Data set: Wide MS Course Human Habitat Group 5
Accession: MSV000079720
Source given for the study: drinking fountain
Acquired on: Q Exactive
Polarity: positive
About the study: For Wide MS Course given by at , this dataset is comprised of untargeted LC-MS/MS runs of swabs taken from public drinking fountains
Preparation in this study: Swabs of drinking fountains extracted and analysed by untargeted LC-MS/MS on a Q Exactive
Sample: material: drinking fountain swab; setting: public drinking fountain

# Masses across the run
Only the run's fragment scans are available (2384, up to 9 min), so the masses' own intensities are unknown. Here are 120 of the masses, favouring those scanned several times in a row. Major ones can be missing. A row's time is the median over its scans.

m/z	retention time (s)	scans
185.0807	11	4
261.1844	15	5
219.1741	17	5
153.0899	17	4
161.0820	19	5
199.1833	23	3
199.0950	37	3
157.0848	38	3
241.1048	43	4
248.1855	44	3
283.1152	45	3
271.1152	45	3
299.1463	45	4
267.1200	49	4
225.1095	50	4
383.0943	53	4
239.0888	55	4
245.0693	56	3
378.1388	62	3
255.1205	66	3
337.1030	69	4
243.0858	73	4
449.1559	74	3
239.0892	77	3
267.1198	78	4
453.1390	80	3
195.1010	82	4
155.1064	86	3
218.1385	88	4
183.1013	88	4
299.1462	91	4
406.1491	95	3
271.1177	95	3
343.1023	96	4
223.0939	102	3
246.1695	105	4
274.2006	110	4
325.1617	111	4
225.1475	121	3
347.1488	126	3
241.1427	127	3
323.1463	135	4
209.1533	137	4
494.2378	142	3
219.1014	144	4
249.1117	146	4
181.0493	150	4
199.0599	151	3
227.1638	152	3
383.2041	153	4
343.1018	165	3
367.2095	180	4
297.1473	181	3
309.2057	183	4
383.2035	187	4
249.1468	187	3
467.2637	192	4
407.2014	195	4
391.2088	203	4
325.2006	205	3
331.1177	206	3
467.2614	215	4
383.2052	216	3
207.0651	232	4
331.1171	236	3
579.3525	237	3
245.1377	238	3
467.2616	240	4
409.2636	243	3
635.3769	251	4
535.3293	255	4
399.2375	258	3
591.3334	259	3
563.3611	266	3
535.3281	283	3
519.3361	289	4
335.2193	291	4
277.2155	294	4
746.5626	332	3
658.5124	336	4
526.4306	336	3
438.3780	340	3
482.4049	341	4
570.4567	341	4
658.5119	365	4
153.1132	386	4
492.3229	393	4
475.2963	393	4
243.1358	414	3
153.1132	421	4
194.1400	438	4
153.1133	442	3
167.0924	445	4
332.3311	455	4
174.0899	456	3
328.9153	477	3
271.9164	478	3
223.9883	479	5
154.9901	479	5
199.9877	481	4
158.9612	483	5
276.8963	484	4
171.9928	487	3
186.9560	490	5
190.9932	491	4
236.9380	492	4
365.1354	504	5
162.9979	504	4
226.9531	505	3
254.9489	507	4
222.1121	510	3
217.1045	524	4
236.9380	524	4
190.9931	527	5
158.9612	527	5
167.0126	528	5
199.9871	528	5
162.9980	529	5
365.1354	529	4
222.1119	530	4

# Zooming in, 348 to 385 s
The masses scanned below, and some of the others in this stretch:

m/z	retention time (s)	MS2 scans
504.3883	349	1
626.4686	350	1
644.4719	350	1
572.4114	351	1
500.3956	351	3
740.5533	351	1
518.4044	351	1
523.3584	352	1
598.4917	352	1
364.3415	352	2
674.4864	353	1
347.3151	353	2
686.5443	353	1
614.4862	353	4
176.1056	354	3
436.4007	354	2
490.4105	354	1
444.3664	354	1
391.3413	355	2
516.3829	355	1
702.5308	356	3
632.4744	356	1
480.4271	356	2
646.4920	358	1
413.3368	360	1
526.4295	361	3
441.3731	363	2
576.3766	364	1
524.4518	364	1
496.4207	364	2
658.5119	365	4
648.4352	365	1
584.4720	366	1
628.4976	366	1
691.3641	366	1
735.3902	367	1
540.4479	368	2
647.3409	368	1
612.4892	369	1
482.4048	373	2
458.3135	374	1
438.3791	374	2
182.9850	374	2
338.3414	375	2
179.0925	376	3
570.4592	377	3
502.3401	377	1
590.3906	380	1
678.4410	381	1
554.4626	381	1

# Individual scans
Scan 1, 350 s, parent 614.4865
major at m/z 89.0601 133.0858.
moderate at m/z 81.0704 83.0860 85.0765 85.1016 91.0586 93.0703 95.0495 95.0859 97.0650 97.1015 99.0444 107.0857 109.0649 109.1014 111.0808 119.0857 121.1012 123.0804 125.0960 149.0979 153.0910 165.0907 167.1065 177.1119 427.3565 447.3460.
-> Fragments with one fitting formula: 119.0857 C9H11+, 111.0808 C7H11O+, 109.1014 C8H13+, 109.0649 C7H9O+, 107.0857 C8H11+, 99.0444 C5H7O2+, 97.1015 C7H13+, 97.0650 C6H9O+, 95.0859 C7H11+, 95.0495 C6H7O+, 93.0703 C7H9+, 89.0601 C4H9O2+, 85.1016 C6H13+, 85.0765 C4H9N2+, 83.0860 C6H11+, 81.0704 C6H9+. Commonly read as 89.0601 (polyethylene glycol unit), though other structures fit.

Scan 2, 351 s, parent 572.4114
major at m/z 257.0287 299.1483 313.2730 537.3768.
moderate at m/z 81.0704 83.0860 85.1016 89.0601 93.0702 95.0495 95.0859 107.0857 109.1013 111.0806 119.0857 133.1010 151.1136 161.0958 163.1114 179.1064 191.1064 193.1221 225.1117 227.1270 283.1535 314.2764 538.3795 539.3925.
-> Fragments with one fitting formula: 163.1114 C11H15O+, 119.0857 C9H11+, 111.0806 C7H11O+, 109.1013 C8H13+, 107.0857 C8H11+, 95.0859 C7H11+, 95.0495 C6H7O+, 93.0702 C7H9+, 89.0601 C4H9O2+, 85.1016 C6H13+, 83.0860 C6H11+, 81.0704 C6H9+.

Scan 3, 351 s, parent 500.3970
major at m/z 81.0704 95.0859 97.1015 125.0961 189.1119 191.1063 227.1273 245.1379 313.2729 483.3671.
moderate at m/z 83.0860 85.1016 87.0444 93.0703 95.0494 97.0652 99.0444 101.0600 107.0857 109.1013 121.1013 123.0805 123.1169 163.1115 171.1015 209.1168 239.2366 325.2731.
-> Fragments with one fitting formula: 171.1015 C9H15O3+, 163.1115 C11H15O+, 123.1169 C9H15+, 109.1013 C8H13+, 107.0857 C8H11+, 101.0600 C5H9O2+, 99.0444 C5H7O2+, 97.1015 C7H13+, 97.0652 C6H9O+, 95.0859 C7H11+, 95.0494 C6H7O+, 93.0703 C7H9+, 87.0444 C4H7O2+, 85.1016 C6H13+, 83.0860 C6H11+, 81.0704 C6H9+.

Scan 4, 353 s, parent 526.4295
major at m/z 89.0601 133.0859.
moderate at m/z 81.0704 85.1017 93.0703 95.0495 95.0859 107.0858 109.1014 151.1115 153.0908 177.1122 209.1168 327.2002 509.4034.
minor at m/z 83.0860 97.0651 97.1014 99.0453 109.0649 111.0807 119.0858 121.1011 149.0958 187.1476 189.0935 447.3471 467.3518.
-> Likely formula C27H56O8 ([M+NH4]+, ion C27H60NO8+). This scan alone may not settle the call.
Candidates for C27H56O8 [M+NH4]+, with the chance of each:
CCCCCCCCCCCCCOCCOCCOCCOCCOCCOCCOCCO 14%
CCCCCCCCCCCC(C)OCCOCCOCCOCCOCCOCCOCCO (in silico) 7%
other 79%
Peak formulas, by exact mass:
81.0704 C6H9+
83.0860 C6H11+
85.1017 C6H13+
93.0703 C7H9+
95.0495 C6H7O+
95.0859 C7H11+
97.0651 C6H9O+
97.1014 C7H13+
107.0858 C8H11+
109.0649 C7H9O+
109.1014 C8H13+
111.0807 C7H11O+
119.0858 C9H11+
151.1115 C10H15O+
187.1476 C14H19+
209.1168 C12H17O3+
327.2002 C14H31O8+
509.4034 C27H57O8+ (NH3 lost)

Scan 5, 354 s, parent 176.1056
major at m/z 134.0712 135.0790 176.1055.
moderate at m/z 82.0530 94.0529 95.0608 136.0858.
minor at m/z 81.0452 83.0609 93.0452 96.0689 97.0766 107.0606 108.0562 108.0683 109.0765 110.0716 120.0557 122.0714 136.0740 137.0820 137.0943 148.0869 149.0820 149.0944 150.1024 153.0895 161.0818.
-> Fragments with one fitting formula: 161.0818 C8H9N4+, 137.0820 C6H9N4+, 134.0712 C7H8N3+.

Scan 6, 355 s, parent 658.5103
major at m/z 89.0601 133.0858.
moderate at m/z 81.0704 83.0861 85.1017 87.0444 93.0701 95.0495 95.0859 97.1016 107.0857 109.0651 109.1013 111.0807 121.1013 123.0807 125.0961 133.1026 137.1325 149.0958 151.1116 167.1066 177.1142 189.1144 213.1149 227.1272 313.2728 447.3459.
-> Best ion formula, uncertain: C33H72NO11+. This scan alone may not settle the call.
Peak formulas, by exact mass:
81.0704 C6H9+
83.0861 C6H11+
85.1017 C6H13+
87.0444 C4H7O2+
89.0601 C4H9O2+
93.0701 C7H9+
95.0495 C6H7O+
95.0859 C7H11+
97.1016 C7H13+
107.0857 C8H11+
109.0651 C7H9O+
109.1013 C8H13+
111.0807 C7H11O+
137.1325 C10H17+
151.1116 C10H15O+
167.1066 C10H15O2+
177.1142 C11H15NO+•
189.1144 C12H15NO+•
213.1149 C14H15NO+•
227.1272 C12H19O4+
313.2728 C19H37O3+

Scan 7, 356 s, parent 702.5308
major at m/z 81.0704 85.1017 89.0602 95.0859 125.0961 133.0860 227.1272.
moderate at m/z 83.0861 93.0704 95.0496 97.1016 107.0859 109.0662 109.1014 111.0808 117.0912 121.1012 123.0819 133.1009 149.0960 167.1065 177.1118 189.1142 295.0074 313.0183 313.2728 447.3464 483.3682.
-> Fragments with one fitting formula: 117.0912 C6H13O2+, 111.0808 C7H11O+, 109.1014 C8H13+, 107.0859 C8H11+, 97.1016 C7H13+, 95.0859 C7H11+, 95.0496 C6H7O+, 93.0704 C7H9+, 89.0602 C4H9O2+, 85.1017 C6H13+, 83.0861 C6H11+, 81.0704 C6H9+. Commonly read as 89.0602 (polyethylene glycol unit), though other structures fit.

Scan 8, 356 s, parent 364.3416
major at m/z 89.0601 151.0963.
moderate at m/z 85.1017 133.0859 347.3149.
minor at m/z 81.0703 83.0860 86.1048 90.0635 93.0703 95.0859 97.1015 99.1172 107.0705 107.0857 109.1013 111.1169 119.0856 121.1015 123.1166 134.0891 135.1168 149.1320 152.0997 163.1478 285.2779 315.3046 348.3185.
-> [M+NH4]+ of C20H42O4; a weak lead is 2-[2-(2-tetradecoxyethoxy)ethoxy]ethanol, CCCCCCCCCCCCCCOCCOCCOCCO or something close to it. Class: Organooxygen compounds.
Peak formulas, by exact mass:
85.1017 C6H13+
95.0859 C7H11+
97.1015 C7H13+
107.0705 C4H11O3+
109.1013 C8H13+
151.0963 C6H15O4+
347.3149 C20H43O4+ (NH3 lost)

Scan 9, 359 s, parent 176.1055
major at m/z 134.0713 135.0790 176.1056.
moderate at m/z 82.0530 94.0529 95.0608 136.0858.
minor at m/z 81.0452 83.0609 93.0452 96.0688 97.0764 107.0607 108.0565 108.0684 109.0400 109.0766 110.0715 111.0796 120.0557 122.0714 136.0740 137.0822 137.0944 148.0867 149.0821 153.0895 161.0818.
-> Fragments with one fitting formula: 161.0818 C8H9N4+, 137.0822 C6H9N4+, 134.0713 C7H8N3+.

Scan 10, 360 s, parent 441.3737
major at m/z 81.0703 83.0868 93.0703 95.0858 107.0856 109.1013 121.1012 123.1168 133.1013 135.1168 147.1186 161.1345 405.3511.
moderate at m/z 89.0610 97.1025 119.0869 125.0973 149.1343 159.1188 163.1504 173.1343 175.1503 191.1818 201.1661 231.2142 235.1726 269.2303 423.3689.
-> Best ion formula, uncertain: C30H49O2+. This scan alone may not settle the call.

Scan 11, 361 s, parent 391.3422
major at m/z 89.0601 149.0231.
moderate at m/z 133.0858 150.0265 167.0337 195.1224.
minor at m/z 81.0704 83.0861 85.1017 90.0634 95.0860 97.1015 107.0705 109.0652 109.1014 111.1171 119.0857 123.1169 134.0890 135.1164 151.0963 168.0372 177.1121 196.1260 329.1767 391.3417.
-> Composition C22H47O5+; not identified further. May be an in-source fragment.

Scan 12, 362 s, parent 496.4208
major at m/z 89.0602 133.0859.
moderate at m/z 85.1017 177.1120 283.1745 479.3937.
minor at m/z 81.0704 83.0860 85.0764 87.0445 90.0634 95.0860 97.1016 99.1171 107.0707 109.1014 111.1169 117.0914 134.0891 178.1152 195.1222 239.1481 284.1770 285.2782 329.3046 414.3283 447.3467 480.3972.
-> [M+NH4]+ of C26H54O7; a weak lead is 3,6,9,12,15,18-Hexaoxadotriacontan-1-ol, CCCCCCCCCCCCCCOCCOCCOCCOCCOCCOCCO or something close to it. Class: Organooxygen compounds.
Peak formulas, by exact mass:
85.1017 C6H13+
97.1016 C7H13+
283.1745 C12H27O7+
479.3937 C26H55O7+ (NH3 lost)

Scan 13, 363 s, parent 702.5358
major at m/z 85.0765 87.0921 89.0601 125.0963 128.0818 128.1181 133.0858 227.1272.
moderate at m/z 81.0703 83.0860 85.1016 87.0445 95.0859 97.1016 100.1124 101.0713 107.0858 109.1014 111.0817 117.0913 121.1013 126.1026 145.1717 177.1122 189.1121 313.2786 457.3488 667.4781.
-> Likely formula C35H72O12 ([M+NH4]+, ion C35H76NO12+). This scan alone may not settle the call.
Candidates for C35H72O12 [M+NH4]+, with the chance of each:
CCCCCCCCCCCCCOCCOCCOCCOCCOCCOCCOCCOCCOCCOCCOCCO 12%
other 88%
Peak formulas, by exact mass:
81.0703 C6H9+
83.0860 C6H11+
85.1016 C6H13+
87.0445 C4H7O2+
89.0601 C4H9O2+
95.0859 C7H11+
97.1016 C7H13+
107.0858 C8H11+
109.1014 C8H13+
117.0913 C6H13O2+
177.1122 C8H17O4+
189.1121 C9H17O4+
227.1272 C12H19O4+

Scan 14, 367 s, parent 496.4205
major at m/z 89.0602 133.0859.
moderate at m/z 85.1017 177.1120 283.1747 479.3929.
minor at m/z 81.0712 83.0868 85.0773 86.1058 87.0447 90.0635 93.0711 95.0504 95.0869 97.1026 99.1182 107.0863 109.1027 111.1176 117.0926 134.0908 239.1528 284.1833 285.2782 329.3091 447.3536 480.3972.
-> [M+NH4]+ of C26H54O7; a weak lead is 3,6,9,12,15,18-Hexaoxadotriacontan-1-ol, CCCCCCCCCCCCCCOCCOCCOCCOCCOCCOCCO or something close to it. Class: Organooxygen compounds.
Peak formulas, by exact mass:
85.1017 C6H13+
87.0447 C4H7O2+
283.1747 C12H27O7+
479.3929 C26H55O7+ (NH3 lost)

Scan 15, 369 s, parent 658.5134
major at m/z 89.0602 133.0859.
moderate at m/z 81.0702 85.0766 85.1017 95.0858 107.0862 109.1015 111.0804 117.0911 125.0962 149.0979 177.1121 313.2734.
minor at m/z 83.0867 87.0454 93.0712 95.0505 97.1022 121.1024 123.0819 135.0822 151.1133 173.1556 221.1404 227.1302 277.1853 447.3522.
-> Fragments with one fitting formula: 117.0911 C6H13O2+, 111.0804 C7H11O+, 109.1015 C8H13+, 95.0858 C7H11+, 89.0602 C4H9O2+, 85.1017 C6H13+, 85.0766 C4H9N2+, 81.0702 C6H9+. Commonly read as 89.0602 (polyethylene glycol unit), though other structures fit.

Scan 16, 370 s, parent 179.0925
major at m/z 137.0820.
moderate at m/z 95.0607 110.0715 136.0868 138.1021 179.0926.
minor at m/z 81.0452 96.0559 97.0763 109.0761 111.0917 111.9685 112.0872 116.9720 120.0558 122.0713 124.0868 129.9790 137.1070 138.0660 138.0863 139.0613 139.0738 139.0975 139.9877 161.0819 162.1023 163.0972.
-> Likely formula C8H10N4O ([M+H]+, ion C8H11N4O+).
Peak formulas, by exact mass:
81.0452 C4H5N2+ (C4H6N2O lost)
95.0607 C5H7N2+ (C3H4N2O lost)
96.0559 C4H6N3+ (C4H5NO lost)
97.0763 C5H9N2+ (C3H2N2O lost)
110.0715 C5H8N3+ (C3H3NO lost)
111.0917 C6H11N2+ (C2N2O lost)
112.0872 C5H10N3+ (C3HNO lost)
120.0558 C6H6N3+ (C2H5NO lost)
122.0713 C6H8N3+ (C2H3NO lost)
136.0868 C7H10N3+ (HNCO lost)
137.0820 C6H9N4+ (C2H2O lost)
138.0660 C6H8N3O+ (C2H3N lost)
139.0613 C5H7N4O+ (C3H4 lost)
161.0819 C8H9N4+ (H2O lost)
179.0926 C8H11N4O+ (precursor)

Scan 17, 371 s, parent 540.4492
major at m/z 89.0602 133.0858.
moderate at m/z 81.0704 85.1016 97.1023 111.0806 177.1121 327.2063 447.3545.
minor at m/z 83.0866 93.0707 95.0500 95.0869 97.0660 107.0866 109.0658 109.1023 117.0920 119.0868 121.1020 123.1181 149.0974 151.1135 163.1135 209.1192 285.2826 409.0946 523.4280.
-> Best ion formula, uncertain: C29H58N5O4+. This spectrum alone may not be enough to confirm it.
Peak formulas, by exact mass:
81.0704 C6H9+
85.1016 C6H13+
93.0707 C7H9+
95.0500 C6H7O+
111.0806 C7H11O+

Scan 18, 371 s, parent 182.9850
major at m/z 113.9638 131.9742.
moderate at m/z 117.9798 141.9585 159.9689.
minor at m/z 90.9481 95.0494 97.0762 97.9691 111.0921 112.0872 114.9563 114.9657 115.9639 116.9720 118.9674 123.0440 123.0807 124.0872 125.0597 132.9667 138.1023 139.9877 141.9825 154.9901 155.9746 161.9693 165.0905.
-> Reads as inorganic or metal-containing ion.

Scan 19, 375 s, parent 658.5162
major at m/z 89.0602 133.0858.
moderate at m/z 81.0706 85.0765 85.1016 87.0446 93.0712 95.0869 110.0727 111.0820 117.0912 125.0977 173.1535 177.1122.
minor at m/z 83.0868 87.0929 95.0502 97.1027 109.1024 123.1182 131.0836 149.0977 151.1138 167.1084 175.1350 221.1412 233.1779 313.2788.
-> Fragments with one fitting formula: 173.1535 C10H21O2+, 117.0912 C6H13O2+, 89.0602 C4H9O2+, 87.0446 C4H7O2+, 85.1016 C6H13+, 85.0765 C4H9N2+. Commonly read as 89.0602 (polyethylene glycol unit), though other structures fit.

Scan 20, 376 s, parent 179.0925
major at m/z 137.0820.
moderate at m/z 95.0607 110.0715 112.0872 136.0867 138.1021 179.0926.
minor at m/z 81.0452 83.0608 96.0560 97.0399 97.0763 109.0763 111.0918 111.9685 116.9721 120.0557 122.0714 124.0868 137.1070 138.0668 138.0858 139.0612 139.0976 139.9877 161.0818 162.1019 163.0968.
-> Likely formula C8H10N4O ([M+H]+, ion C8H11N4O+).
Peak formulas, by exact mass:
81.0452 C4H5N2+ (C4H6N2O lost)
95.0607 C5H7N2+ (C3H4N2O lost)
96.0560 C4H6N3+ (C4H5NO lost)
97.0763 C5H9N2+ (C3H2N2O lost)
110.0715 C5H8N3+ (C3H3NO lost)
111.0918 C6H11N2+ (C2N2O lost)
112.0872 C5H10N3+ (C3HNO lost)
120.0557 C6H6N3+ (C2H5NO lost)
122.0714 C6H8N3+ (C2H3NO lost)
136.0867 C7H10N3+ (HNCO lost)
137.0820 C6H9N4+ (C2H2O lost)
138.0668 C6H8N3O+ (C2H3N lost)
139.0612 C5H7N4O+ (C3H4 lost)
161.0818 C8H9N4+ (H2O lost)
179.0926 C8H11N4O+ (precursor)

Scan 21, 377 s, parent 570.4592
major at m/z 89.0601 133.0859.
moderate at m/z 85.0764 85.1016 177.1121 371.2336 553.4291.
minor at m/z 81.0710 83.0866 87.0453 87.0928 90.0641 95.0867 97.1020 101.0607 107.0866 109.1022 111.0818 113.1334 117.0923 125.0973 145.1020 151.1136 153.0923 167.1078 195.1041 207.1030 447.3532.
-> Fragments with one fitting formula: 89.0601 C4H9O2+, 85.1016 C6H13+, 85.0764 C4H9N2+. Commonly read as 89.0601 (polyethylene glycol unit), though other structures fit.

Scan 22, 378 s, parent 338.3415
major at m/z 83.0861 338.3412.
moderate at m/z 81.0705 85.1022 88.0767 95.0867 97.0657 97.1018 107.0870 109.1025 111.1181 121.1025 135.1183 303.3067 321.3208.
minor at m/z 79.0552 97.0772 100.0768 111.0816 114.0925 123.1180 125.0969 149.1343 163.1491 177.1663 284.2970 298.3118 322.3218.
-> Composition C22H44NO+; not identified further. This scan alone may not settle the call.

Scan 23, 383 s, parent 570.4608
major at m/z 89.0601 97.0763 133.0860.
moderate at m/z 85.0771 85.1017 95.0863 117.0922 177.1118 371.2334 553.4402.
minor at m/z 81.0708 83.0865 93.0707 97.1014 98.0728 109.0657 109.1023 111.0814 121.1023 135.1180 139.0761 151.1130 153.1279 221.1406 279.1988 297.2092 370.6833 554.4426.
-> Fragments with one fitting formula: 153.1279 C10H17O+, 97.0763 C5H9N2+, 89.0601 C4H9O2+, 85.1017 C6H13+. Commonly read as 89.0601 (polyethylene glycol unit), though other structures fit.

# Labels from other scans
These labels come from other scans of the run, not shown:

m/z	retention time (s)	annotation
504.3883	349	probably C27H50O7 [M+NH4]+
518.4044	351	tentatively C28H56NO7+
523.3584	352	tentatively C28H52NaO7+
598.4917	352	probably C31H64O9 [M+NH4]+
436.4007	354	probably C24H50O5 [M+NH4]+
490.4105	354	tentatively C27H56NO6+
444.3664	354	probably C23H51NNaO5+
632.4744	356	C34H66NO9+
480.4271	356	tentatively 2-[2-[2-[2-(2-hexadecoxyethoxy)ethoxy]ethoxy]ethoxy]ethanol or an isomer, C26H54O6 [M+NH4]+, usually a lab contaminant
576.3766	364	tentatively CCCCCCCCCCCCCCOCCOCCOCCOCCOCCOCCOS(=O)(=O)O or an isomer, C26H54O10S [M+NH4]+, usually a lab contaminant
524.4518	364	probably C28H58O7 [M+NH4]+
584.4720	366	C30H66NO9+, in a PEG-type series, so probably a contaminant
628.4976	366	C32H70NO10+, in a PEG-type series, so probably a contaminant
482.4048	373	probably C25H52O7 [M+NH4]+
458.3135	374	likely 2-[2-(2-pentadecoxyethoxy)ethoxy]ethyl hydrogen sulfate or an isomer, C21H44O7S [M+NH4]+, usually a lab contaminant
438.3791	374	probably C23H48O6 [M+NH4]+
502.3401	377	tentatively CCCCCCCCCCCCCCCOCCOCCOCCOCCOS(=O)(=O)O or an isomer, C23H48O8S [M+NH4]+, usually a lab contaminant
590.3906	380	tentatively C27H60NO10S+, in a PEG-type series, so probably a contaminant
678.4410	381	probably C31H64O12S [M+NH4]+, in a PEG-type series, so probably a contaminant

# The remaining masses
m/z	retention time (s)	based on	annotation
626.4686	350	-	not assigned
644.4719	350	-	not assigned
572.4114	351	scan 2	not assigned
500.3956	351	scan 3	not assigned
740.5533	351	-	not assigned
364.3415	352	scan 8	tentatively 2-[2-(2-tetradecoxyethoxy)ethoxy]ethanol or an isomer, C20H42O4 [M+NH4]+, usually a lab contaminant
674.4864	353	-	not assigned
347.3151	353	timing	probably [M+H]+ of the molecule that gives 364.3415 (tentatively 2-[2-(2-tetradecoxyethoxy)ethoxy]ethanol or an isomer), usually a lab contaminant
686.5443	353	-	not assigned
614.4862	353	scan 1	not assigned
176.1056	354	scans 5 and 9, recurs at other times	not assigned (perhaps background, or a peak's tail)
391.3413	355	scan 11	probably C22H47O5+
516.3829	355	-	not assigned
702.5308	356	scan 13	probably C35H72O12 [M+NH4]+
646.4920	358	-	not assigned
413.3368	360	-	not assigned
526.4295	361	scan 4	probably C27H56O8 [M+NH4]+
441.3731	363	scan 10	tentatively C30H49O2+
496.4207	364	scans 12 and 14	tentatively 3,6,9,12,15,18-Hexaoxadotriacontan-1-ol or an isomer, C26H54O7 [M+NH4]+, usually a lab contaminant
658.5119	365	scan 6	tentatively C33H72NO11+
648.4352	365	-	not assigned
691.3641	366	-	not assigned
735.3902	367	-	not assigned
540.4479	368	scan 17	tentatively C29H58N5O4+
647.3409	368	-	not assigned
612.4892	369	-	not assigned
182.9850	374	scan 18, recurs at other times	probably an inorganic or metal-containing ion (perhaps background, or a peak's tail)
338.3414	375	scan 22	probably C22H44NO+
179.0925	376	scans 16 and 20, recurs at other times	probably C8H10N4O [M+H]+ (perhaps background, or a peak's tail)
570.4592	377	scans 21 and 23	not assigned
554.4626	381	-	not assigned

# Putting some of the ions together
- At 352 s, 2 masses probably come from one molecule, tentatively 2-[2-(2-tetradecoxyethoxy)ethoxy]ethanol or an isomer (C20H42O4), usually a lab contaminant: 364.3415 [M+NH4]+ and 347.3151 [M+H]+.